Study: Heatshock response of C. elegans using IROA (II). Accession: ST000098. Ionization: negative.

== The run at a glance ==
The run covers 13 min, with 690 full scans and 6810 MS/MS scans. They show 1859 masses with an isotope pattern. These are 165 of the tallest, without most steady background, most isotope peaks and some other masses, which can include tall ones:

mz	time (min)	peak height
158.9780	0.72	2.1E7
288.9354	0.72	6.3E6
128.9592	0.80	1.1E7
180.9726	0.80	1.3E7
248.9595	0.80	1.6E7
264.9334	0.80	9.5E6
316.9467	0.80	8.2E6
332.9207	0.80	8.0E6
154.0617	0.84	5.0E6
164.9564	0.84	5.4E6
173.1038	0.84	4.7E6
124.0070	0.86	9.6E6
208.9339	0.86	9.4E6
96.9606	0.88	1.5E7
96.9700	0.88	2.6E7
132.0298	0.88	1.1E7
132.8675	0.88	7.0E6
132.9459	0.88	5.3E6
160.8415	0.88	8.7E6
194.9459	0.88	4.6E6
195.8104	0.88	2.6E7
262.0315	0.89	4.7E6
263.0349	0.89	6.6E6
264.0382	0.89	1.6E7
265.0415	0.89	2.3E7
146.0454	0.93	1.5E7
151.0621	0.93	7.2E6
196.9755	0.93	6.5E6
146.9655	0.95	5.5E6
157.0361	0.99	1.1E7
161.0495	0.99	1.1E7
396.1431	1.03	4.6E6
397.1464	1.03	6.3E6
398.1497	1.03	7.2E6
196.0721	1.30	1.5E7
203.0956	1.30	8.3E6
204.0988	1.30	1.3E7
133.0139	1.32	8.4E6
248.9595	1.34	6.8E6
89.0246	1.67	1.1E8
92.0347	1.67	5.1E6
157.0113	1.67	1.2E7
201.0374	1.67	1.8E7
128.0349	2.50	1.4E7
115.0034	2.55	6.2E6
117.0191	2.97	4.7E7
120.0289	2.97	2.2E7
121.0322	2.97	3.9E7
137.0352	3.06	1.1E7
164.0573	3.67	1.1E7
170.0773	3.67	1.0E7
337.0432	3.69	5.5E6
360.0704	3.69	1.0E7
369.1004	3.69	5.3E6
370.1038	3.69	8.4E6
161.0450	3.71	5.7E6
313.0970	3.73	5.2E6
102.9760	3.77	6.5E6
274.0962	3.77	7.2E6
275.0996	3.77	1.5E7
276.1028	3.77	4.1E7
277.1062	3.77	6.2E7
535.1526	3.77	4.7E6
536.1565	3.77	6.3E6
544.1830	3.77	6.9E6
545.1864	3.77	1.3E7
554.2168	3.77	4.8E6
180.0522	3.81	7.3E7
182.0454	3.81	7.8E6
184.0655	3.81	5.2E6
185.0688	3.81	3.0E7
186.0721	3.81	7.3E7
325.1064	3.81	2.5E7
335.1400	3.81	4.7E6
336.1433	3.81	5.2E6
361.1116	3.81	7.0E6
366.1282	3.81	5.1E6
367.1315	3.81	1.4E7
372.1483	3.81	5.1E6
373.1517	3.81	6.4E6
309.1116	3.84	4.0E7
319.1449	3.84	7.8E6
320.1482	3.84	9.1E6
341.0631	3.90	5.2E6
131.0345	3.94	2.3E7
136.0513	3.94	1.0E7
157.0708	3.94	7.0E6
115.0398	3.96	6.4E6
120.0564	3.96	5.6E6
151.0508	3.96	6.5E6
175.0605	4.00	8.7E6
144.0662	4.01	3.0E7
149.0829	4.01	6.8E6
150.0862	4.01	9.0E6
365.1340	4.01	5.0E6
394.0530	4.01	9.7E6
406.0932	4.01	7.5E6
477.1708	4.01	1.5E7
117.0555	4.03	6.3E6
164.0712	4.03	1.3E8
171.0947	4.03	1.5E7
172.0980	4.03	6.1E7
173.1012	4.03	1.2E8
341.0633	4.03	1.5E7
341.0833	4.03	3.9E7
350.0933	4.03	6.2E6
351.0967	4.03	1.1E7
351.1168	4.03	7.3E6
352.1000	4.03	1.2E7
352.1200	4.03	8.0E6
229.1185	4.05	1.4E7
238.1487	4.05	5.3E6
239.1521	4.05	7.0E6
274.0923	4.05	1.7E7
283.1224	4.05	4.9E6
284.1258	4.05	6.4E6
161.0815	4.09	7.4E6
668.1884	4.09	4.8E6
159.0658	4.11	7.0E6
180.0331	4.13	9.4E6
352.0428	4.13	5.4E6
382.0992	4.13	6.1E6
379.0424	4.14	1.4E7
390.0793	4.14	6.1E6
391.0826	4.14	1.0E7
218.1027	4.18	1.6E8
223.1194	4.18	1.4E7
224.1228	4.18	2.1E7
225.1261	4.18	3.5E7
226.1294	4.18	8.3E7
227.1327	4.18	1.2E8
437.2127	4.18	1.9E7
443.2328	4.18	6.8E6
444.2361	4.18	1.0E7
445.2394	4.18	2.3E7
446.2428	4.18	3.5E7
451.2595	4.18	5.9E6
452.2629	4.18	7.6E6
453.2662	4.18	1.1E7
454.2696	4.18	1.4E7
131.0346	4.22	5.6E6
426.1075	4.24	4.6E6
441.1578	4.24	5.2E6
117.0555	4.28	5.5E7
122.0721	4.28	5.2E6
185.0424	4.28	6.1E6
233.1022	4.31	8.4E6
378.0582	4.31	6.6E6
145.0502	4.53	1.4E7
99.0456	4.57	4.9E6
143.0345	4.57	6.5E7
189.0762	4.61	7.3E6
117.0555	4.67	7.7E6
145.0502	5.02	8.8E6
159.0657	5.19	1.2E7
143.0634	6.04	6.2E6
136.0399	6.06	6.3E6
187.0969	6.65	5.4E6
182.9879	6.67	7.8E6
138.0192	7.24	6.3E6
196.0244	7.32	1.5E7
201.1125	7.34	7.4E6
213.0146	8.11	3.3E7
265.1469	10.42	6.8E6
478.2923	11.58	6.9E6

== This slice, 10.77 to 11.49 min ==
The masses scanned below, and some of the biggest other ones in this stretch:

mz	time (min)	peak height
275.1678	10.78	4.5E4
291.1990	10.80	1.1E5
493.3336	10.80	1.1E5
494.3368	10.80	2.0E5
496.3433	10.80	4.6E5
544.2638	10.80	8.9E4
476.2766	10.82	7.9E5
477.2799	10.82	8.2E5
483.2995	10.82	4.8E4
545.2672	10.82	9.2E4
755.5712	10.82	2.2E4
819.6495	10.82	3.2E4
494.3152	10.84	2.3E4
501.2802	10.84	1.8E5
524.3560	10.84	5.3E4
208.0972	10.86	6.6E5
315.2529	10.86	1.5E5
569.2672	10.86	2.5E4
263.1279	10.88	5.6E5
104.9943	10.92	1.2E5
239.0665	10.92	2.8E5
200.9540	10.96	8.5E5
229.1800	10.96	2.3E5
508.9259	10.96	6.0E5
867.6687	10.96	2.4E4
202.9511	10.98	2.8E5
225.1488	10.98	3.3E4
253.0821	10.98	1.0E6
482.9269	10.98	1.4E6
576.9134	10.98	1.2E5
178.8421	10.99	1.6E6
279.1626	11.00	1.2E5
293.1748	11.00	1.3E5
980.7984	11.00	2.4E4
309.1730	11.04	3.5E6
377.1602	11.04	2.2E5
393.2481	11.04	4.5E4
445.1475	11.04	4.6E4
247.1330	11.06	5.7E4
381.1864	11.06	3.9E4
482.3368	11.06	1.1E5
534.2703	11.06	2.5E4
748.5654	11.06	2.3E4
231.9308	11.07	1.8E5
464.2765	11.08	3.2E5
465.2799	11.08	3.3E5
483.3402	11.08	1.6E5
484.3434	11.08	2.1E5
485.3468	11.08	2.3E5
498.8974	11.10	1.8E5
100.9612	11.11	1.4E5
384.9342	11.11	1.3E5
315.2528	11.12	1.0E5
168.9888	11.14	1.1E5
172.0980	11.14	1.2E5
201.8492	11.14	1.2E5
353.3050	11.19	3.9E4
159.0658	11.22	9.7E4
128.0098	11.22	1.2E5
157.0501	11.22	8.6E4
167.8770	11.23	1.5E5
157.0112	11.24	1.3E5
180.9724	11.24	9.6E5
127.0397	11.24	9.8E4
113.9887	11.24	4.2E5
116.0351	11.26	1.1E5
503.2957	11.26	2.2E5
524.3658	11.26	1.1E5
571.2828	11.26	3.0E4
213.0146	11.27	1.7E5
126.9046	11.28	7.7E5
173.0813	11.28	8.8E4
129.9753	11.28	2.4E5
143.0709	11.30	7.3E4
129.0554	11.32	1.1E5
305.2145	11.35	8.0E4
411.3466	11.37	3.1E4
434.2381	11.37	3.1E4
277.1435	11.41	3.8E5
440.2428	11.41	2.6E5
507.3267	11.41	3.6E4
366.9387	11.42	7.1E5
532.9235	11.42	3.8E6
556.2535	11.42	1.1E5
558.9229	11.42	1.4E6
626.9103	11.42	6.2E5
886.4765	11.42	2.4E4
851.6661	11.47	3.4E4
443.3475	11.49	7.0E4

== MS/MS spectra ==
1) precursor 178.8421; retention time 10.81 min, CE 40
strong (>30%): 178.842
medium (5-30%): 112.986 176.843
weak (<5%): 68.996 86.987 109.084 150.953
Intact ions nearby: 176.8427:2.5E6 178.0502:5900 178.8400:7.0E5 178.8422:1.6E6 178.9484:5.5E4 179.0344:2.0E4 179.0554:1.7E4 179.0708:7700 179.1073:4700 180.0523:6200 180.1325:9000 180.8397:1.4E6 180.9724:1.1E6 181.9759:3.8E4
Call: Reads as inorganic or metal-containing ion.

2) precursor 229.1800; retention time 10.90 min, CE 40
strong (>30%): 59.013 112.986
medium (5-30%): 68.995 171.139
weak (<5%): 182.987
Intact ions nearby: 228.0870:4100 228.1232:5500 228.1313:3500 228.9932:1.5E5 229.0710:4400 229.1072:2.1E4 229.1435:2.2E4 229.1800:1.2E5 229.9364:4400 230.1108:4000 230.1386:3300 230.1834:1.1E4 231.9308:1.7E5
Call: No confident match or formula. The spectrum may be mixed.

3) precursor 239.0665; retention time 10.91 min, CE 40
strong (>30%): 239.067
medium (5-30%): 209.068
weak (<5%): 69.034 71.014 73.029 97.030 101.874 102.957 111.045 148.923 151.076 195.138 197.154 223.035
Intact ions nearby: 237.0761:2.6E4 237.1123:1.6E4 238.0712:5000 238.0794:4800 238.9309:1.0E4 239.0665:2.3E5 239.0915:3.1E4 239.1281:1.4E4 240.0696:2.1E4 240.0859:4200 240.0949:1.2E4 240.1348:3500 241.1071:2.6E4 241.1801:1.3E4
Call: Ion C10H11N2O5-, likely [M-H]- of C10H12N2O5; structure open.

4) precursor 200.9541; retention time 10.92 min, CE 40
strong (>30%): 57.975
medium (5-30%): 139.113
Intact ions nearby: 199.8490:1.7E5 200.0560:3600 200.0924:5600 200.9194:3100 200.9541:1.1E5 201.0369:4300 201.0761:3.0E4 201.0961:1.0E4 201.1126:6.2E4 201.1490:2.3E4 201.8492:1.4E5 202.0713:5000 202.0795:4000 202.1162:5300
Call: Reads as inorganic or metal-containing ion. The spectrum may be mixed.

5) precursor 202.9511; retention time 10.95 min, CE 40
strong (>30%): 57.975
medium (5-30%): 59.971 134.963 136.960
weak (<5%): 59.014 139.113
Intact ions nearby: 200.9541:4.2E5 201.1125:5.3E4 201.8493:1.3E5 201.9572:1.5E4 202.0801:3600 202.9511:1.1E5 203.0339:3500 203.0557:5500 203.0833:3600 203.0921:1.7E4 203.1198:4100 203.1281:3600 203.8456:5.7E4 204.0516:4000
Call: Reads as inorganic or metal-containing ion.

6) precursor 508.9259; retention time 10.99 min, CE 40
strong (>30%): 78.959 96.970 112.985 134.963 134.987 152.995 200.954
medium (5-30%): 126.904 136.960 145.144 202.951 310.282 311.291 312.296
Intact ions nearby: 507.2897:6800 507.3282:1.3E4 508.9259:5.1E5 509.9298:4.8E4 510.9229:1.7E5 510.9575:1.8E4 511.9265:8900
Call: Reads as inorganic or metal-containing ion.

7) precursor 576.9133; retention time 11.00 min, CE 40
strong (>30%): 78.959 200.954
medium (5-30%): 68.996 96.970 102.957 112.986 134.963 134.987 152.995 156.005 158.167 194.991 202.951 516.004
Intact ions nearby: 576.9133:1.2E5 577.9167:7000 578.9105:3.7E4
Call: Reads as inorganic or metal-containing ion.

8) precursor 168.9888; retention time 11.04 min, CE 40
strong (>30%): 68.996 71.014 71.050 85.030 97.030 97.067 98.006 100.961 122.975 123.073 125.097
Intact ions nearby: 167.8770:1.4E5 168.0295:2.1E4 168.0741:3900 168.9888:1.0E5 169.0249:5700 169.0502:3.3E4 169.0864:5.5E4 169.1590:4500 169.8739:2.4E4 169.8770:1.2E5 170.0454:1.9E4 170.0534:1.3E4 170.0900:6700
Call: Best ion formula, uncertain: C3F7-. The spectrum may be mixed.

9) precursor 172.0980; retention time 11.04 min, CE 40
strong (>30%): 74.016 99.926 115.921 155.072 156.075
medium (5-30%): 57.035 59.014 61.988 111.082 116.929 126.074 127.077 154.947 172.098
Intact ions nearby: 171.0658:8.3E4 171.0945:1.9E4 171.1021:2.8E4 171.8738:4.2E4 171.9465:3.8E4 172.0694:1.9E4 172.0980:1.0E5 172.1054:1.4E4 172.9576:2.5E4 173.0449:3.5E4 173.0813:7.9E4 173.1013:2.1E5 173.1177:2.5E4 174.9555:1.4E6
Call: Neutral losses: NH3 to 155.072. The spectrum may be mixed.

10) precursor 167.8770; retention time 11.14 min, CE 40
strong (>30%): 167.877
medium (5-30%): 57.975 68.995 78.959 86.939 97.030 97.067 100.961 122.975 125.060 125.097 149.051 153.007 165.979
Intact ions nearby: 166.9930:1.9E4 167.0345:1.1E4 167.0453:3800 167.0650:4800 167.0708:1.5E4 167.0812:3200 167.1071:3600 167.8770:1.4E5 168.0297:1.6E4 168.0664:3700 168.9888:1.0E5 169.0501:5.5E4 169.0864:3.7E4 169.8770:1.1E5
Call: No confident match or formula.

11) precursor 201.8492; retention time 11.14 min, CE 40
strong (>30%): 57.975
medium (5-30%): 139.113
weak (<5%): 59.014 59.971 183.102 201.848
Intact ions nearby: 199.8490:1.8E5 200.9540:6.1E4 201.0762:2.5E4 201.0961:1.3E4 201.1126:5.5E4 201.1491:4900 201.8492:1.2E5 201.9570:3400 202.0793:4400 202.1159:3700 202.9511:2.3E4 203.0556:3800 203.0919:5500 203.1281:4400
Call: Reads as inorganic or metal-containing ion.

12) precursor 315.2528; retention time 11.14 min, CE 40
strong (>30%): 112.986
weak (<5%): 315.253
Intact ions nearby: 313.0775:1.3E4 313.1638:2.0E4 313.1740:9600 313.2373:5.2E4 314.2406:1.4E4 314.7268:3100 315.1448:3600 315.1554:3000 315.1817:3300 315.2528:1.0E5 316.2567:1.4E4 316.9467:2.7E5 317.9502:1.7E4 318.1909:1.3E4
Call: Best ion formula, uncertain: C18H35O4-. Much of the strong signal is not assigned to this ion.

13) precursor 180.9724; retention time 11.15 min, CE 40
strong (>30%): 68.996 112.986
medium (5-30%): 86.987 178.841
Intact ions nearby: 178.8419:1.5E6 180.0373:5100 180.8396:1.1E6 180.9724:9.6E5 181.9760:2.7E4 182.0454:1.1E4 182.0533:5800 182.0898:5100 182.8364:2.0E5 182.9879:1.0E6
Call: [M-H+HCOONa]- of C2HF3O2, probably Trifluoroacetic acid, O=C(O)C(F)(F)F. Class: Carboxylic acids and derivatives. This ion alone may not settle the call. The spectrum may be mixed.

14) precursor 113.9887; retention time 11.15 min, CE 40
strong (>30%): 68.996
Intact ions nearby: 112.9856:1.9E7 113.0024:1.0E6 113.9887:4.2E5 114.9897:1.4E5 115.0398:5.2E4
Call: [M-H]- of C2HF3O2, probably Trifluoroacetic acid, O=C(O)C(F)(F)F. Class: Carboxylic acids and derivatives. The selected precursor is its M+1 isotope peak.

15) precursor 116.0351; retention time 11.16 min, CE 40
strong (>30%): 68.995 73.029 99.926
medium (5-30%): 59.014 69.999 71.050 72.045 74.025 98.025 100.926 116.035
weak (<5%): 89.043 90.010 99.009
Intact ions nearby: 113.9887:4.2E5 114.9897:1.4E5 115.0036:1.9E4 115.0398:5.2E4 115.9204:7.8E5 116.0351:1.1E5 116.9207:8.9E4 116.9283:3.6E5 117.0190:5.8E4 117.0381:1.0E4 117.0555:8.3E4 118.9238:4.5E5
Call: Neutral losses: HNCO to 73.029. Ion C4H6NO3-, likely [M-H]- of C4H7NO3; structure open. The spectrum may be mixed.

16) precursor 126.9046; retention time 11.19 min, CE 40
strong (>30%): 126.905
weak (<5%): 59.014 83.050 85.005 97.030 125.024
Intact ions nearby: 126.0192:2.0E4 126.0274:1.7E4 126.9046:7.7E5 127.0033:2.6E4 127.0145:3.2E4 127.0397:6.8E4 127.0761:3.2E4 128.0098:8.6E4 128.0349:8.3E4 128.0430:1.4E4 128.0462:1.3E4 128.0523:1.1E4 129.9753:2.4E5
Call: No confident match or formula.

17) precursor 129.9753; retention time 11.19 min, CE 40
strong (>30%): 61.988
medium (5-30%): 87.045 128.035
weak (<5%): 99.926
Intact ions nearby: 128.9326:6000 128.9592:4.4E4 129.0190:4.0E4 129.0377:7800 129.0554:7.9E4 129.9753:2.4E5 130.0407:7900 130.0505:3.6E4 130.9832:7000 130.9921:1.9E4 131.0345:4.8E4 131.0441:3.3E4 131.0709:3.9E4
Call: Unknown.

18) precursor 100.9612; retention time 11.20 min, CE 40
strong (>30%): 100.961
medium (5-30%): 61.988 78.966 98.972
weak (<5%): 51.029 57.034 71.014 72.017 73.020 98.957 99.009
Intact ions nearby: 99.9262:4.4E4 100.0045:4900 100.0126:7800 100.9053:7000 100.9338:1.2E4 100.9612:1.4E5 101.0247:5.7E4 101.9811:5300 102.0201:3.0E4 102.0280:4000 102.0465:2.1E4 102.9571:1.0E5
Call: No annotation.

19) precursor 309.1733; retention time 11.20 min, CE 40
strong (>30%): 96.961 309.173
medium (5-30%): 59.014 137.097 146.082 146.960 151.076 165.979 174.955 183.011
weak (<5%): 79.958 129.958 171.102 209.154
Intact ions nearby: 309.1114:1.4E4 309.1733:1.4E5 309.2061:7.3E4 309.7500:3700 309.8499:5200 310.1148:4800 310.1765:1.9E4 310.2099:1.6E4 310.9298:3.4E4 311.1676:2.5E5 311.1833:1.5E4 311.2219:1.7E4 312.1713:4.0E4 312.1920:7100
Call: Not annotated.

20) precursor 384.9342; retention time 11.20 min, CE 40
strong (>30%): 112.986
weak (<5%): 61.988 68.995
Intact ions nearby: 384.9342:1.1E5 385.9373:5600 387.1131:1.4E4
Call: Reads as inorganic or metal-containing ion.

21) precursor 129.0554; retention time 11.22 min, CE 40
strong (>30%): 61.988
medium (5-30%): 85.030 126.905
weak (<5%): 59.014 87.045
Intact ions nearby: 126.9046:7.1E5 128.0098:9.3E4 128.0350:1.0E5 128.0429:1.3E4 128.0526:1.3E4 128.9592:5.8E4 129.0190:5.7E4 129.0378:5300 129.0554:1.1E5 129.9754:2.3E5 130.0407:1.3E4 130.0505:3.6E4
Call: Composition C6H9O3-; not identified further. Much of the strong signal is not assigned to this ion. The spectrum may be mixed.

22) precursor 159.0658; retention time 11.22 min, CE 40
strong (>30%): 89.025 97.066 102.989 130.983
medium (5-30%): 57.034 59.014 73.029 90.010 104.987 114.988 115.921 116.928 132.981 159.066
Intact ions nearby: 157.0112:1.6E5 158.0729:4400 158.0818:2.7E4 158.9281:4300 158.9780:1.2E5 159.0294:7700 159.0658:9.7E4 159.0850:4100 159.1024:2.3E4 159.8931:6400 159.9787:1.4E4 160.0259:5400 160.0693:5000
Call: Best ion formula, uncertain: C7H11O4-. Much of the strong signal is not assigned to this ion. The spectrum may be mixed.

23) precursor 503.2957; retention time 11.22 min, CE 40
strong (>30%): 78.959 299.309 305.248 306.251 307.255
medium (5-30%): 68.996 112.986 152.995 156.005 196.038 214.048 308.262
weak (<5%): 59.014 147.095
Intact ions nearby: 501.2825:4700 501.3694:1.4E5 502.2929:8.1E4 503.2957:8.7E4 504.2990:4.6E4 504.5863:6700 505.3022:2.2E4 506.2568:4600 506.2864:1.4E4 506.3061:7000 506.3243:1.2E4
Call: Best ion formula, uncertain: C25H45NO7P-. The selected precursor is its M+1 isotope peak.

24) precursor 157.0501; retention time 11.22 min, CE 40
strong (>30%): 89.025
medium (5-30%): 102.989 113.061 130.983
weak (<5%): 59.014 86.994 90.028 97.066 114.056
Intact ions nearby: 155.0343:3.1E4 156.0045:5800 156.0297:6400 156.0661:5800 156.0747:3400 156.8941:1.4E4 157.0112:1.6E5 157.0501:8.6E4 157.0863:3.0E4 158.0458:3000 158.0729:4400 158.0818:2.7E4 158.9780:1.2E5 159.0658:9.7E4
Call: Best ion formula, uncertain: C7H9O4-. The spectrum may be mixed.

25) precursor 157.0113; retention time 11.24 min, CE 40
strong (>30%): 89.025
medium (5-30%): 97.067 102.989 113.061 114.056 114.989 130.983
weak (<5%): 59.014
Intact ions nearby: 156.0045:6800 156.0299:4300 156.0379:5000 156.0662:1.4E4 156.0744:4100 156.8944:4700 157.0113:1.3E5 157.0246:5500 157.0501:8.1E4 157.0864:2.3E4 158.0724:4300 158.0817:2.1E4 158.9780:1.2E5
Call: No annotation.

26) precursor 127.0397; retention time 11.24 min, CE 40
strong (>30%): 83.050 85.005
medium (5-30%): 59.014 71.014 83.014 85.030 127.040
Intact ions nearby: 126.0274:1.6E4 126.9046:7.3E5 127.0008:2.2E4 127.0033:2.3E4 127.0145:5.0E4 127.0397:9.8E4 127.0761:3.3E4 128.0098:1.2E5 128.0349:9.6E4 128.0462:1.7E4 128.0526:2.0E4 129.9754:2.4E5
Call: Composition C6H7O3-; not identified further.

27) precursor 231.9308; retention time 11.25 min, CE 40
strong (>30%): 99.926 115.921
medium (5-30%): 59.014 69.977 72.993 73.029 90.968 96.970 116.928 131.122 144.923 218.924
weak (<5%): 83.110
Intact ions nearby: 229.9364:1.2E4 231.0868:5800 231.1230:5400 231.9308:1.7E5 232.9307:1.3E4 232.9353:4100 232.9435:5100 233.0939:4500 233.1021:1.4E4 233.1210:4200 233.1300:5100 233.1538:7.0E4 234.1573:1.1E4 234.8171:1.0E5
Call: Reads as inorganic or metal-containing ion.

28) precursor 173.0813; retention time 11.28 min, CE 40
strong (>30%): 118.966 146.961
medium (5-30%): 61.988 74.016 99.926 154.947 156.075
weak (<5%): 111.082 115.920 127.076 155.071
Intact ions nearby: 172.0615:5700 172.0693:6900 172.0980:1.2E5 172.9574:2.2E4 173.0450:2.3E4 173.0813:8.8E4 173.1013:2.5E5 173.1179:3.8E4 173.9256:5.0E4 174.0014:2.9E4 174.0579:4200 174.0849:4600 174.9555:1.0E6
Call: Composition C8H13O4-; not identified further. Much of the strong signal is not assigned to this ion. The spectrum may be mixed.

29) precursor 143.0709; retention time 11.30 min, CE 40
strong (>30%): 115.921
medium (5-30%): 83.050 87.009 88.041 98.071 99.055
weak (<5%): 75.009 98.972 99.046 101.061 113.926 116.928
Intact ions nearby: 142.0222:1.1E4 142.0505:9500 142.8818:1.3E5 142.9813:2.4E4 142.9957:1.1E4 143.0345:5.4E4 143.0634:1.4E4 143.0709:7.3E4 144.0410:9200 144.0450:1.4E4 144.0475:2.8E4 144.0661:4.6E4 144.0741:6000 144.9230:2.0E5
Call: Composition C7H11O3-; not identified further. Much of the strong signal is not assigned to this ion. The spectrum may be mixed.

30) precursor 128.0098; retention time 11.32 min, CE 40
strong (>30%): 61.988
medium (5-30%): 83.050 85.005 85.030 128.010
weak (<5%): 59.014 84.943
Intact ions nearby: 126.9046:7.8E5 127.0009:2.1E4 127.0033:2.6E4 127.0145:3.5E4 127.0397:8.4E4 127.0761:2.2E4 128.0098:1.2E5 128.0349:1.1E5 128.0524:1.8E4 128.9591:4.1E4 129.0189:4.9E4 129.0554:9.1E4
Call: Composition C3H2N3O3-; not identified further.

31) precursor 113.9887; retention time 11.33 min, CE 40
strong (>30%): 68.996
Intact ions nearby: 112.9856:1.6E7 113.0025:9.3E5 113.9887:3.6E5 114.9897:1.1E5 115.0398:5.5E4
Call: [M-H]- of C2HF3O2, probably Trifluoroacetic acid, O=C(O)C(F)(F)F. Class: Carboxylic acids and derivatives. The selected precursor is its M+1 isotope peak.

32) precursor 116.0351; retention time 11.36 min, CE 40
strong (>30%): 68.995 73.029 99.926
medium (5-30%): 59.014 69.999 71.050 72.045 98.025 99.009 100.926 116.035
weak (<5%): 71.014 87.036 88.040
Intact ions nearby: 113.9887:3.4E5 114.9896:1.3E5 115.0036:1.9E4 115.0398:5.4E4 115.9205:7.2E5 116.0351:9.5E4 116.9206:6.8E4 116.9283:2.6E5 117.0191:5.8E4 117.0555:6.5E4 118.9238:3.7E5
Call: Neutral losses: HNCO to 73.029. Ion C4H6NO3-, likely [M-H]- of C4H7NO3; structure open. The spectrum may be mixed.

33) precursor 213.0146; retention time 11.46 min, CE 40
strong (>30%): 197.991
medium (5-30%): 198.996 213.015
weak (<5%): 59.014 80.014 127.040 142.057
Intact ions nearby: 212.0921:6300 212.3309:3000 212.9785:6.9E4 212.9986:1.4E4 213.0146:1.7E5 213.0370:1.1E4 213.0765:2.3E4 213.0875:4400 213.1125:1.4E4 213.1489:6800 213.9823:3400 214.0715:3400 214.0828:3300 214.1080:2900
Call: Ion C7H5N2O6-, likely [M-H]- of C7H6N2O6; structure open.
Chance of each structure for C7H6N2O6 [M-H]-: 2-Methoxy-4,6-dinitrophenol, COc1cc([N+](=O)[O-])cc([N+](=O)[O-])c1O: 10% | 3,5-dinitroguaiacol, COc1c(O)cc([N+](=O)[O-])cc1[N+](=O)[O-]: 6% | 2-methoxy-3,4-dinitrophenol, COc1c(O)ccc([N+](=O)[O-])c1[N+](=O)[O-]: 4% | not listed: 80%

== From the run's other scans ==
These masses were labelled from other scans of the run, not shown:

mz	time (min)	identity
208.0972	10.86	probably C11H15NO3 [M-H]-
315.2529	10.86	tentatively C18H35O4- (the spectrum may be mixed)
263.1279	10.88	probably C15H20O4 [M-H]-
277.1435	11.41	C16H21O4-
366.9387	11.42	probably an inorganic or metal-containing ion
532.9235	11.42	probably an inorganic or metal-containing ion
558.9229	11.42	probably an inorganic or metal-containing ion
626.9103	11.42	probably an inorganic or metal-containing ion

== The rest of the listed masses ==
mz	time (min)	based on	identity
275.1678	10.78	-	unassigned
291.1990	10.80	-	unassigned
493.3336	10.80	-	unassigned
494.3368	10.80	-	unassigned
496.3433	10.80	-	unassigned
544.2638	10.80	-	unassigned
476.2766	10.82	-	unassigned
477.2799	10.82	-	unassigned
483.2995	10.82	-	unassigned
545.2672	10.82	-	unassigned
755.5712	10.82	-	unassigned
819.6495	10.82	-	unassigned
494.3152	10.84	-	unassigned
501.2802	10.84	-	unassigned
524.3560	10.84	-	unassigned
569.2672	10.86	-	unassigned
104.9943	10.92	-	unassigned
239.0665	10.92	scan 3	probably C10H12N2O5 [M-H]-
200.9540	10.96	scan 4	probably an inorganic or metal-containing ion
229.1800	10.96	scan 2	unassigned
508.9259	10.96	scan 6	probably an inorganic or metal-containing ion
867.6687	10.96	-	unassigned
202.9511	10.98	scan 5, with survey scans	probably an isotope peak of 200.9540
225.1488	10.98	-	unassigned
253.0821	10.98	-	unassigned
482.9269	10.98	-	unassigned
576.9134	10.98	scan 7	probably an inorganic or metal-containing ion
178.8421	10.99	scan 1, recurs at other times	probably an inorganic or metal-containing ion (perhaps background, or a peak's tail)
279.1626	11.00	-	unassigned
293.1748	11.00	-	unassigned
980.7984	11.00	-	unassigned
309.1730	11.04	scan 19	unassigned
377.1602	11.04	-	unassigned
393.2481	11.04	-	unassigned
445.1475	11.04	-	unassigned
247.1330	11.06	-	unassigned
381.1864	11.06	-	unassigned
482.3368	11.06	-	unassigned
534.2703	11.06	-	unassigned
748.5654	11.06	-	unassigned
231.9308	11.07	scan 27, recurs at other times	probably an inorganic or metal-containing ion (perhaps background, or a peak's tail)
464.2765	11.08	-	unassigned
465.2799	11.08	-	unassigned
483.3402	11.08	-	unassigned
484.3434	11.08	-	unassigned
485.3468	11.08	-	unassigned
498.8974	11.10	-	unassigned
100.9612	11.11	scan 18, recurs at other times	unassigned (perhaps background, or a peak's tail)
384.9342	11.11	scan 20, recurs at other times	probably an inorganic or metal-containing ion (perhaps background, or a peak's tail)
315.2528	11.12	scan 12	tentatively C18H35O4- (the spectrum may be mixed)
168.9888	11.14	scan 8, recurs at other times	tentatively C3F7- (the spectrum may be mixed) (perhaps background, or a peak's tail)
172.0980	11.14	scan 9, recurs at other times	unassigned (perhaps background, or a peak's tail)
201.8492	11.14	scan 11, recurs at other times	probably an inorganic or metal-containing ion (perhaps background, or a peak's tail)
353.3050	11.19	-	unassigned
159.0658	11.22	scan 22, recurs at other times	tentatively C7H11O4- (the spectrum may be mixed) (perhaps background, or a peak's tail)
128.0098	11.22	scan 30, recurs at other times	C3H2N3O3- (perhaps background, or a peak's tail)
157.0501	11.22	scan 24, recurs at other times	tentatively C7H9O4- (the spectrum may be mixed) (perhaps background, or a peak's tail)
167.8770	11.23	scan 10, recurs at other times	unassigned (perhaps background, or a peak's tail)
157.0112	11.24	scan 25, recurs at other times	unassigned (perhaps background, or a peak's tail)
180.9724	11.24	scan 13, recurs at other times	likely Trifluoroacetic acid, C2HF3O2 [M-H+HCOONa]- (the spectrum may be mixed), usually a lab contaminant (perhaps background, or a peak's tail)
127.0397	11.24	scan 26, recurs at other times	C6H7O3- (perhaps background, or a peak's tail)
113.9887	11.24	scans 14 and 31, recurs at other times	perhaps an isotope peak of C2F3O2- (perhaps background, or a peak's tail)
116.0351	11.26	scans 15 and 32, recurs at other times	probably C4H7NO3 [M-H]- (the spectrum may be mixed) (perhaps background, or a peak's tail)
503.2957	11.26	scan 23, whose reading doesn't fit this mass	unassigned
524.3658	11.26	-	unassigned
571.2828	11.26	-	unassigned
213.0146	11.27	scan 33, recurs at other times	probably C7H6N2O6 [M-H]- (perhaps background, or a peak's tail)
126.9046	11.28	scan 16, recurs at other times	unassigned (perhaps background, or a peak's tail)
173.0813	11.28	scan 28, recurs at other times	probably C8H13O4- (the spectrum may be mixed) (perhaps background, or a peak's tail)
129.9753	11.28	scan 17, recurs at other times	unassigned (perhaps background, or a peak's tail)
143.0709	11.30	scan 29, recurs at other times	probably C7H11O3- (the spectrum may be mixed) (perhaps background, or a peak's tail)
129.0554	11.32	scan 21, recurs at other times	probably C6H9O3- (the spectrum may be mixed) (perhaps background, or a peak's tail)
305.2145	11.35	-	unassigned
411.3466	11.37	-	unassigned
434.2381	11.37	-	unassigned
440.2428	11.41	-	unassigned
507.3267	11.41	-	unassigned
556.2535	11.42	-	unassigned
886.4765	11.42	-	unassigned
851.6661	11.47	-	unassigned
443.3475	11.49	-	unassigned